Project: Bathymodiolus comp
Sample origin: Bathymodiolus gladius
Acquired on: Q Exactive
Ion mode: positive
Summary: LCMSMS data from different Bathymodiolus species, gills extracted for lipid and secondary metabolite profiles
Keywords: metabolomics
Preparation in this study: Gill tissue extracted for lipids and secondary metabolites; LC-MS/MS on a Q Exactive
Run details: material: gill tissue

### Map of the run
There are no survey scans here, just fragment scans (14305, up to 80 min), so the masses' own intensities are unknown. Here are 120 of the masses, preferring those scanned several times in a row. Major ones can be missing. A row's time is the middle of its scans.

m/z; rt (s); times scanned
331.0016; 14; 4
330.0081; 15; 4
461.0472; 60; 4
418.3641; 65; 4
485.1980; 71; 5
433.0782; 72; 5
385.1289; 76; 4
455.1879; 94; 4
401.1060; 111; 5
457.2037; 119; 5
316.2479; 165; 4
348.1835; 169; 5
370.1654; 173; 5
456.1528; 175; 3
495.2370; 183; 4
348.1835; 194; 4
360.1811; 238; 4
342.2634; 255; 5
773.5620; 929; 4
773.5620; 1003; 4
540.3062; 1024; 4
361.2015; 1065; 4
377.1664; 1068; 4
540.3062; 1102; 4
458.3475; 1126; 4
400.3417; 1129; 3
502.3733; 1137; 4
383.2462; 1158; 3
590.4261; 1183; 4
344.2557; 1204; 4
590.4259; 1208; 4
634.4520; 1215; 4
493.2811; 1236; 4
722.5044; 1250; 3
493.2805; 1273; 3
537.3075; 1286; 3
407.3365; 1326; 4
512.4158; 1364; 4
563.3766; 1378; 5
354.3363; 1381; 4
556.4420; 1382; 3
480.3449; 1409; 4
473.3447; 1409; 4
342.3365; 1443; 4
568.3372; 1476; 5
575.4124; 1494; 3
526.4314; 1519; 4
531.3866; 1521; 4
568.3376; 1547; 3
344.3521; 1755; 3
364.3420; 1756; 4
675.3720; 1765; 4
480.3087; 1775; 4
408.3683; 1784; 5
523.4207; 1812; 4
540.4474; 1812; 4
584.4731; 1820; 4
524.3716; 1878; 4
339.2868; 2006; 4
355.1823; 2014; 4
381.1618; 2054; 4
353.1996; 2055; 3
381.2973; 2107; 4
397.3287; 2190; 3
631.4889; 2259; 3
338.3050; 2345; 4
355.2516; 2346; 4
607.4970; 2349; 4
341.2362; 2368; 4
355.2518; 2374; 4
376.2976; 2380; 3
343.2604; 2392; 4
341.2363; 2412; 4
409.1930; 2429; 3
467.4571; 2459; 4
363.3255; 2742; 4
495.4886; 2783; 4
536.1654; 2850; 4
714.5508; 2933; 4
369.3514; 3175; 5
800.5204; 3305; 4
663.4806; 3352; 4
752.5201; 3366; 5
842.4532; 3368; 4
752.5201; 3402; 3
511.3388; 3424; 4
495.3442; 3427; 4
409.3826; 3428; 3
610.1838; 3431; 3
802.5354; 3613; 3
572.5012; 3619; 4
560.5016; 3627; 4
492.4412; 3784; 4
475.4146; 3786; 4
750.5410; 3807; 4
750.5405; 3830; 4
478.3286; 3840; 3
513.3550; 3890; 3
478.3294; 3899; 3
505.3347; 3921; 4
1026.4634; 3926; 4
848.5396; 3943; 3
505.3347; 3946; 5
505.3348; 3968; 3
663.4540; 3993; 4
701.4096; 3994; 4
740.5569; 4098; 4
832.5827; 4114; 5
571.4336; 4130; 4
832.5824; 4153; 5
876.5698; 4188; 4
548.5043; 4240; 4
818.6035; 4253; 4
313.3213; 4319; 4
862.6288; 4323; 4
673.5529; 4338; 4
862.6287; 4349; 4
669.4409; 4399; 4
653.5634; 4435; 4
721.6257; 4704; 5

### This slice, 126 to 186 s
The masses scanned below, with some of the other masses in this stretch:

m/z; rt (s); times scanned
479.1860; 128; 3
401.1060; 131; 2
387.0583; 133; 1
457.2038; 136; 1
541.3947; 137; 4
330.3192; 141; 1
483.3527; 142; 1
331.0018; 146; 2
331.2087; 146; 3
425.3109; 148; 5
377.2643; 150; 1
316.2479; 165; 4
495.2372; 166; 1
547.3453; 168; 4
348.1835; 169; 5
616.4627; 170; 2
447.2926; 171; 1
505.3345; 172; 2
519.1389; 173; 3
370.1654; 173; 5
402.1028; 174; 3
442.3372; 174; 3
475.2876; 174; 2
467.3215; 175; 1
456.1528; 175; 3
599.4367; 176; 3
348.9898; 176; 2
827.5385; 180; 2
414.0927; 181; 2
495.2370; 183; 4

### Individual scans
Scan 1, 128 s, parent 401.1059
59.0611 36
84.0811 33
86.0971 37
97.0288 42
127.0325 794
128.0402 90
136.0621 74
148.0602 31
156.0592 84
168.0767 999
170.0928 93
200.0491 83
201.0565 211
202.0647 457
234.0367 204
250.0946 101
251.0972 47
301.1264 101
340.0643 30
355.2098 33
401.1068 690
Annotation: C14H21N6O4S2+; most likely C14H20N6O4S2 as [M+H]+. No structure assigned. Confidence 0.93. Class: Carboxylic acids and derivatives.
Peaks:
  401.1068: C14H21N6O4S2+ (precursor)
  301.1264: C11H21N6S2+ loss of C3O4
  234.0367: C7H12N3O2S2+
  202.0647: C7H12N3O2S+
  200.0491: C7H10N3O2S+
  170.0928: C7H12N3O2+
  168.0767: C7H10N3O2+
  156.0592: C6H10N3S+
  136.0621: C5H6N5+
  127.0325: C5H7N2S+
  97.0288: C5H5O2+
Possible structures for C14H20N6O4S2 [M+H]+ (probability):
  ovothiol A disulfide, Cn1cnc(SSc2ncn(C)c2CC(N)C(=O)O)c1CC(N)C(=O)O 44%
  Cn1cnc(CC(N)C(=O)O)c1SSc1c(CC(N)C(=O)O)ncn1C 14%
  something else 42%

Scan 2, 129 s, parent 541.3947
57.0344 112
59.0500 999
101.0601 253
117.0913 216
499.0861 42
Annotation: C27H56O10, seen as [M+H]+. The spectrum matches PPG (9), CC(O)COC(C)COC(C)COC(C)COC(C)COC(C)COC(C)COC(C)COC(C)CO (MSI level 2).
Peaks:
  117.0913: C6H13O2+
  59.0500: C3H7O+
  57.0344: C3H5O+

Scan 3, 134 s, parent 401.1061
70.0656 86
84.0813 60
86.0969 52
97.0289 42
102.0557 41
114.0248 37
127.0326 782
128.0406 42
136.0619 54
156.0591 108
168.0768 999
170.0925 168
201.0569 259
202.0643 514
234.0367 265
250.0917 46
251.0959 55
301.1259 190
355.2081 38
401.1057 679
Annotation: C14H21N6O4S2+; most likely C14H20N6O4S2 as [M+H]+. No structure assigned. Confidence 0.93. Class: Carboxylic acids and derivatives.
Peaks:
  401.1057: C14H21N6O4S2+ (precursor)
  234.0367: C7H12N3O2S2+
  202.0643: C7H12N3O2S+
  170.0925: C7H12N3O2+
  168.0768: C7H10N3O2+
  156.0591: C6H10N3S+
  127.0326: C5H7N2S+
  102.0557: C4H8NO2+
  97.0289: C5H5O2+
  86.0969: C5H12N+
  84.0813: C5H10N+
  70.0656: C4H8N+
Possible structures for C14H20N6O4S2 [M+H]+ (probability):
  ovothiol A disulfide, Cn1cnc(SSc2ncn(C)c2CC(N)C(=O)O)c1CC(N)C(=O)O 44%
  Cn1cnc(CC(N)C(=O)O)c1SSc1c(CC(N)C(=O)O)ncn1C 14%
  something else 42%

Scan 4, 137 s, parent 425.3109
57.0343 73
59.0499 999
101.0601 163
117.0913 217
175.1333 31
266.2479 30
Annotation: Putatively PPG (7) (C21H44O8, [M+H]+): CC(O)COC(C)COC(C)COC(C)COC(C)COC(C)COC(C)CO.
Peaks:
  175.1333: C9H19O3+
  117.0913: C6H13O2+
  59.0499: C3H7O+
  57.0343: C3H5O+

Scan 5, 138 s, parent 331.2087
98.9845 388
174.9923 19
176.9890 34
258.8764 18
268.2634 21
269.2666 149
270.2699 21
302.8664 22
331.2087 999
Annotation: C15H32NaO6+; most likely C15H32O6 as [M+Na]+. No structure assigned. Confidence 0.91. Class: Organooxygen compounds. Another ion of the same compound would help confirm this.

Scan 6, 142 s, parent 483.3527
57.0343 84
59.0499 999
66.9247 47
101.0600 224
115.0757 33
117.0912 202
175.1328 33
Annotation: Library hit: PPG (8); C24H50O9; [M+H]+; CC(COC(C)COC(C)COC(C)COC(C)CO)OCC(C)OCC(C)OCC(C)O.
Peaks:
  175.1328: C9H19O3+
  117.0912: C6H13O2+
  115.0757: C6H11O2+
  59.0499: C3H7O+
  57.0343: C3H5O+

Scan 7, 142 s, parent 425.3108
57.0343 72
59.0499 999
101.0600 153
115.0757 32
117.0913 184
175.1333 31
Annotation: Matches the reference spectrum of PPG (7). Formula C21H44O8, ion [M+H]+, structure CC(O)COC(C)COC(C)COC(C)COC(C)COC(C)COC(C)CO.
Peaks:
  175.1333: C9H19O3+
  117.0913: C6H13O2+
  115.0757: C6H11O2+
  59.0499: C3H7O+
  57.0343: C3H5O+

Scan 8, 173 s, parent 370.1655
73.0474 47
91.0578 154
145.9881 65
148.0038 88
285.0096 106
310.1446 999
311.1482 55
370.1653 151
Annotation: Mass differences fit C2H4O2 to 310.1446. Formula candidates: C21H24NO5+, score 0.31.

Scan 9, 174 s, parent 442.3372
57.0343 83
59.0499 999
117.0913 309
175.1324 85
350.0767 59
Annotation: Likely PPG (7), CC(O)COC(C)COC(C)COC(C)COC(C)COC(C)COC(C)CO (C21H44O8, [M+NH4]+). Confidence 0.84. Class: Organooxygen compounds.
Peaks:
  117.0913: C6H13O2+
  59.0499: C3H7O+
  57.0343: C3H5O+
Possible structures for C21H44O8 [M+NH4]+ (probability):
  PPG (7), CC(O)COC(C)COC(C)COC(C)COC(C)COC(C)COC(C)CO 84%
  CC(O)COCC(C)OCC(C)OCC(C)OCC(C)OCC(C)OCC(C)O 3%
  something else 13%

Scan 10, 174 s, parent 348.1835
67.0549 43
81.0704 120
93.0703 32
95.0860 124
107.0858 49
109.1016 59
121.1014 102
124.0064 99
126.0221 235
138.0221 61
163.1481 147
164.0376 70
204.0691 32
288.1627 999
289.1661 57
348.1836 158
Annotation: Mass differences fit C2H4O2 to 288.1627. Low-mass fragments fit 121.1014 C9H13+, 109.1016 C8H13+, 95.0860 C7H11+, 81.0704 C6H9+.

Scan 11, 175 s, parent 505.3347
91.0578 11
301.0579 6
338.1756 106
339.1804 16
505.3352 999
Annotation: Composition C24H50NaO9+; not identified further. Another ion of the same compound would help confirm this.

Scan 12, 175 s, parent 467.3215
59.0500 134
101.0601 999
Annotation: Ion formula probably C23H47O9+. Confidence 0.52.
Peaks:
  101.0601: C5H9O2+
  59.0500: C3H7O+
Possible structures for C23H46O9 [M+H]+ (probability):
  CC(=O)OC(C)COC(C)COC(C)COC(C)COC(C)COC(C)COC(C)CO (in silico) 11%
  something else 89%

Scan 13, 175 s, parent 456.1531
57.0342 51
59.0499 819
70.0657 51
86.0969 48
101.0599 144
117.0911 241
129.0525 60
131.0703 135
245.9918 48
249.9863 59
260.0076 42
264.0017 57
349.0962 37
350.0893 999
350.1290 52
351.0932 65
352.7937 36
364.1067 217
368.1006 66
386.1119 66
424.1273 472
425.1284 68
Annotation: Mass differences fit CH4O to 424.1273. Low-mass fragments fit 131.0703 C6H11O3+, 117.0911 C6H13O2+, 101.0599 C5H9O2+, 70.0657 C4H8N+, 57.0342 C3H5O+.

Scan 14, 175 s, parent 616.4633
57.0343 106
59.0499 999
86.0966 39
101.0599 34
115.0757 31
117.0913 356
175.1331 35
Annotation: Tentatively PPG (10), CC(O)COC(C)COC(C)COC(C)COC(C)COC(C)COC(C)COC(C)COC(C)COC(C)CO (C30H62O11, [M+NH4]+). Confidence 0.58. Class: Organooxygen compounds.
Peaks:
  117.0913: C6H13O2+
  59.0499: C3H7O+
  57.0343: C3H5O+
Possible structures for C30H62O11 [M+NH4]+ (probability):
  PPG (10), CC(O)COC(C)COC(C)COC(C)COC(C)COC(C)COC(C)COC(C)COC(C)COC(C)CO 58%
  CC(O)COC(C)COC(C)COC(C)COC(C)COCC(C)OCC(C)OCC(C)OCC(C)OCC(C)O 6%
  something else 36%

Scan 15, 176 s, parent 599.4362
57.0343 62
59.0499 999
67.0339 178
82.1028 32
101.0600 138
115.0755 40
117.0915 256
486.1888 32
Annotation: Tentatively CC(O)COC(C)COC(C)COC(C)COC(C)COCC(C)OCC(C)OCC(C)OCC(C)OCC(C)O or a related isomer (C30H62O11, [M+H]+). Confidence 0.52.
Peaks:
  117.0915: C6H13O2+
  115.0755: C6H11O2+
  101.0600: C5H9O2+
  59.0499: C3H7O+
  57.0343: C3H5O+

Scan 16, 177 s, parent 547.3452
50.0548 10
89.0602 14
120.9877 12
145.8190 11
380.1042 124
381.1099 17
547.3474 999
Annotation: Composition C26H52NaO10+; not identified further. Another ion of the same compound would help confirm this.

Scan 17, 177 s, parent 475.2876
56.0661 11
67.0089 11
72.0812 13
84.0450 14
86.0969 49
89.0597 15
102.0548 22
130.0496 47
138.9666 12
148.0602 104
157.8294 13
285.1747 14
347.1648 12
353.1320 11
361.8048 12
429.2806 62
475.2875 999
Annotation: Low-mass fragments fit 102.0548 C4H8NO2+, 89.0597 C4H9O2+, 86.0969 C5H12N+, 84.0450 C4H6NO+, 72.0812 C4H10N+. Commonly read as 86.0969 (leucine or isoleucine immonium), though other structures fit.

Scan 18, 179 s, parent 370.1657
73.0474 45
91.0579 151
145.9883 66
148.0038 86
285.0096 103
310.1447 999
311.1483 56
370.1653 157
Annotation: Mass differences fit C2H4O2 to 310.1447. Formula candidates: C21H24NO5+, score 0.19.

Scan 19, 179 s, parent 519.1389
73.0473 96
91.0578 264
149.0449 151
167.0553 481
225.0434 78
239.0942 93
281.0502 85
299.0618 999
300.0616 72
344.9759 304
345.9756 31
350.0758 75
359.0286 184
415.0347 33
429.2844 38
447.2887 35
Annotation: Likely siloxane background ion. Confidence 0.95.

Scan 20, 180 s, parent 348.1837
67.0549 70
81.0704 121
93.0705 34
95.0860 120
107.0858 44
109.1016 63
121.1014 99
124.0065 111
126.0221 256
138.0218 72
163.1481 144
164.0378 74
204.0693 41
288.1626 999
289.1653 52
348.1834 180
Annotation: Mass differences fit C2H4O2 to 288.1626. Low-mass fragments fit 121.1014 C9H13+, 109.1016 C8H13+, 95.0860 C7H11+, 81.0704 C6H9+, 67.0549 C5H7+.

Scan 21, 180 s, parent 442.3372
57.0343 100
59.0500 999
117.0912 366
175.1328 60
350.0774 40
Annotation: Likely PPG (7), CC(O)COC(C)COC(C)COC(C)COC(C)COC(C)COC(C)CO (C21H44O8, [M+NH4]+). Confidence 0.85. Class: Organooxygen compounds.
Peaks:
  175.1328: C9H19O3+
  117.0912: C6H13O2+
  59.0500: C3H7O+
  57.0343: C3H5O+
Possible structures for C21H44O8 [M+NH4]+ (probability):
  PPG (7), CC(O)COC(C)COC(C)COC(C)COC(C)COC(C)COC(C)CO 85%
  CC(O)COCC(C)OCC(C)OCC(C)OCC(C)OCC(C)OCC(C)O 3%
  something else 12%

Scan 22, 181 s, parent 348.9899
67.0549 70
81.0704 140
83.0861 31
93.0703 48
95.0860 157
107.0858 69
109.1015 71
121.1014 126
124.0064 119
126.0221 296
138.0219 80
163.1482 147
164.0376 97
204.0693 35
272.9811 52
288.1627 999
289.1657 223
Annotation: Composition C9H18Cl3NaO4P+; not identified further. This scan alone may not settle the call. Some main peaks are unassigned, so the spectrum may be mixed.

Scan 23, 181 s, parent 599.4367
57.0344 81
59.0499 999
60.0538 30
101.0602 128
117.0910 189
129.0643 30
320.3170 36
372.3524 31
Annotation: Tentatively CC(O)COC(C)COC(C)COC(C)COC(C)COCC(C)OCC(C)OCC(C)OCC(C)OCC(C)O or a related isomer (C30H62O11, [M+H]+). Confidence 0.52. Class: Organooxygen compounds.
Peaks:
  117.0910: C6H13O2+
  101.0602: C5H9O2+
  59.0499: C3H7O+
  57.0344: C3H5O+

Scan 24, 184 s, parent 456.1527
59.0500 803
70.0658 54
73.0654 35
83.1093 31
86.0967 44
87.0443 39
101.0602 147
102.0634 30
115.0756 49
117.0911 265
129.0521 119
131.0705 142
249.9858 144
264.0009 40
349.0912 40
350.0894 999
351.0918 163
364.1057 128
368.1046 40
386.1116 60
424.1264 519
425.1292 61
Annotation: Low-mass fragments fit 131.0705 C6H11O3+, 117.0911 C6H13O2+, 101.0602 C5H9O2+, 70.0658 C4H8N+.

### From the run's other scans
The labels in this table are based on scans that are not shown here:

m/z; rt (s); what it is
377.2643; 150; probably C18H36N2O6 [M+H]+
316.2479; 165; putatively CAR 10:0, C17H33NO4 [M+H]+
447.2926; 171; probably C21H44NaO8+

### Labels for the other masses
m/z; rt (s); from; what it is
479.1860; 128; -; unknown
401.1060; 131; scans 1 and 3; probably C14H20N6O4S2 [M+H]+
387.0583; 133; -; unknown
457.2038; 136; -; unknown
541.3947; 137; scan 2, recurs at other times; putatively PPG (9), C27H56O10 [M+H]+, usually a lab contaminant (perhaps background, or a peak's tail)
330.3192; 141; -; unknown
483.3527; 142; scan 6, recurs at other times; putatively PPG (8), C24H50O9 [M+H]+, usually a lab contaminant (perhaps background, or a peak's tail)
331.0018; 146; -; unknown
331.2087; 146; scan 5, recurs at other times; probably C15H32O6 [M+Na]+ (perhaps background, or a peak's tail)
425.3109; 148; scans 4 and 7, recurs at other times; putatively PPG (7), C21H44O8 [M+H]+, usually a lab contaminant (perhaps background, or a peak's tail)
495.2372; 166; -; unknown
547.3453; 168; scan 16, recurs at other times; probably C26H52NaO10+ (perhaps background, or a peak's tail)
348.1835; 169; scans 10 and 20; unknown
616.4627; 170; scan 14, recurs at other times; tentatively PPG (10), C30H62O11 [M+NH4]+, usually a lab contaminant (perhaps background, or a peak's tail)
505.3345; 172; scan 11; probably C24H50NaO9+
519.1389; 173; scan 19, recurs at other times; probably a siloxane background ion (perhaps background, or a peak's tail)
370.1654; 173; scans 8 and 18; unknown
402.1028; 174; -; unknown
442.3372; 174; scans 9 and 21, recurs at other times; likely PPG (7), C21H44O8 [M+NH4]+, usually a lab contaminant (perhaps background, or a peak's tail)
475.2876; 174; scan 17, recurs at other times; unknown (perhaps background, or a peak's tail)
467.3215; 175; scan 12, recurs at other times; tentatively C23H47O9+ (perhaps background, or a peak's tail)
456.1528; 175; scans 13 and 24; unknown
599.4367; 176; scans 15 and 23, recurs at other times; tentatively CC(O)COC(C)COC(C)COC(C)COC(C)COCC(C)OCC(C)OCC(C)OCC(C)OCC(C)O or an isomer, C30H62O11 [M+H]+, usually a lab contaminant (perhaps background, or a peak's tail)
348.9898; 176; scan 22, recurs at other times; probably C9H18Cl3NaO4P+ (the spectrum may be mixed) (perhaps background, or a peak's tail)
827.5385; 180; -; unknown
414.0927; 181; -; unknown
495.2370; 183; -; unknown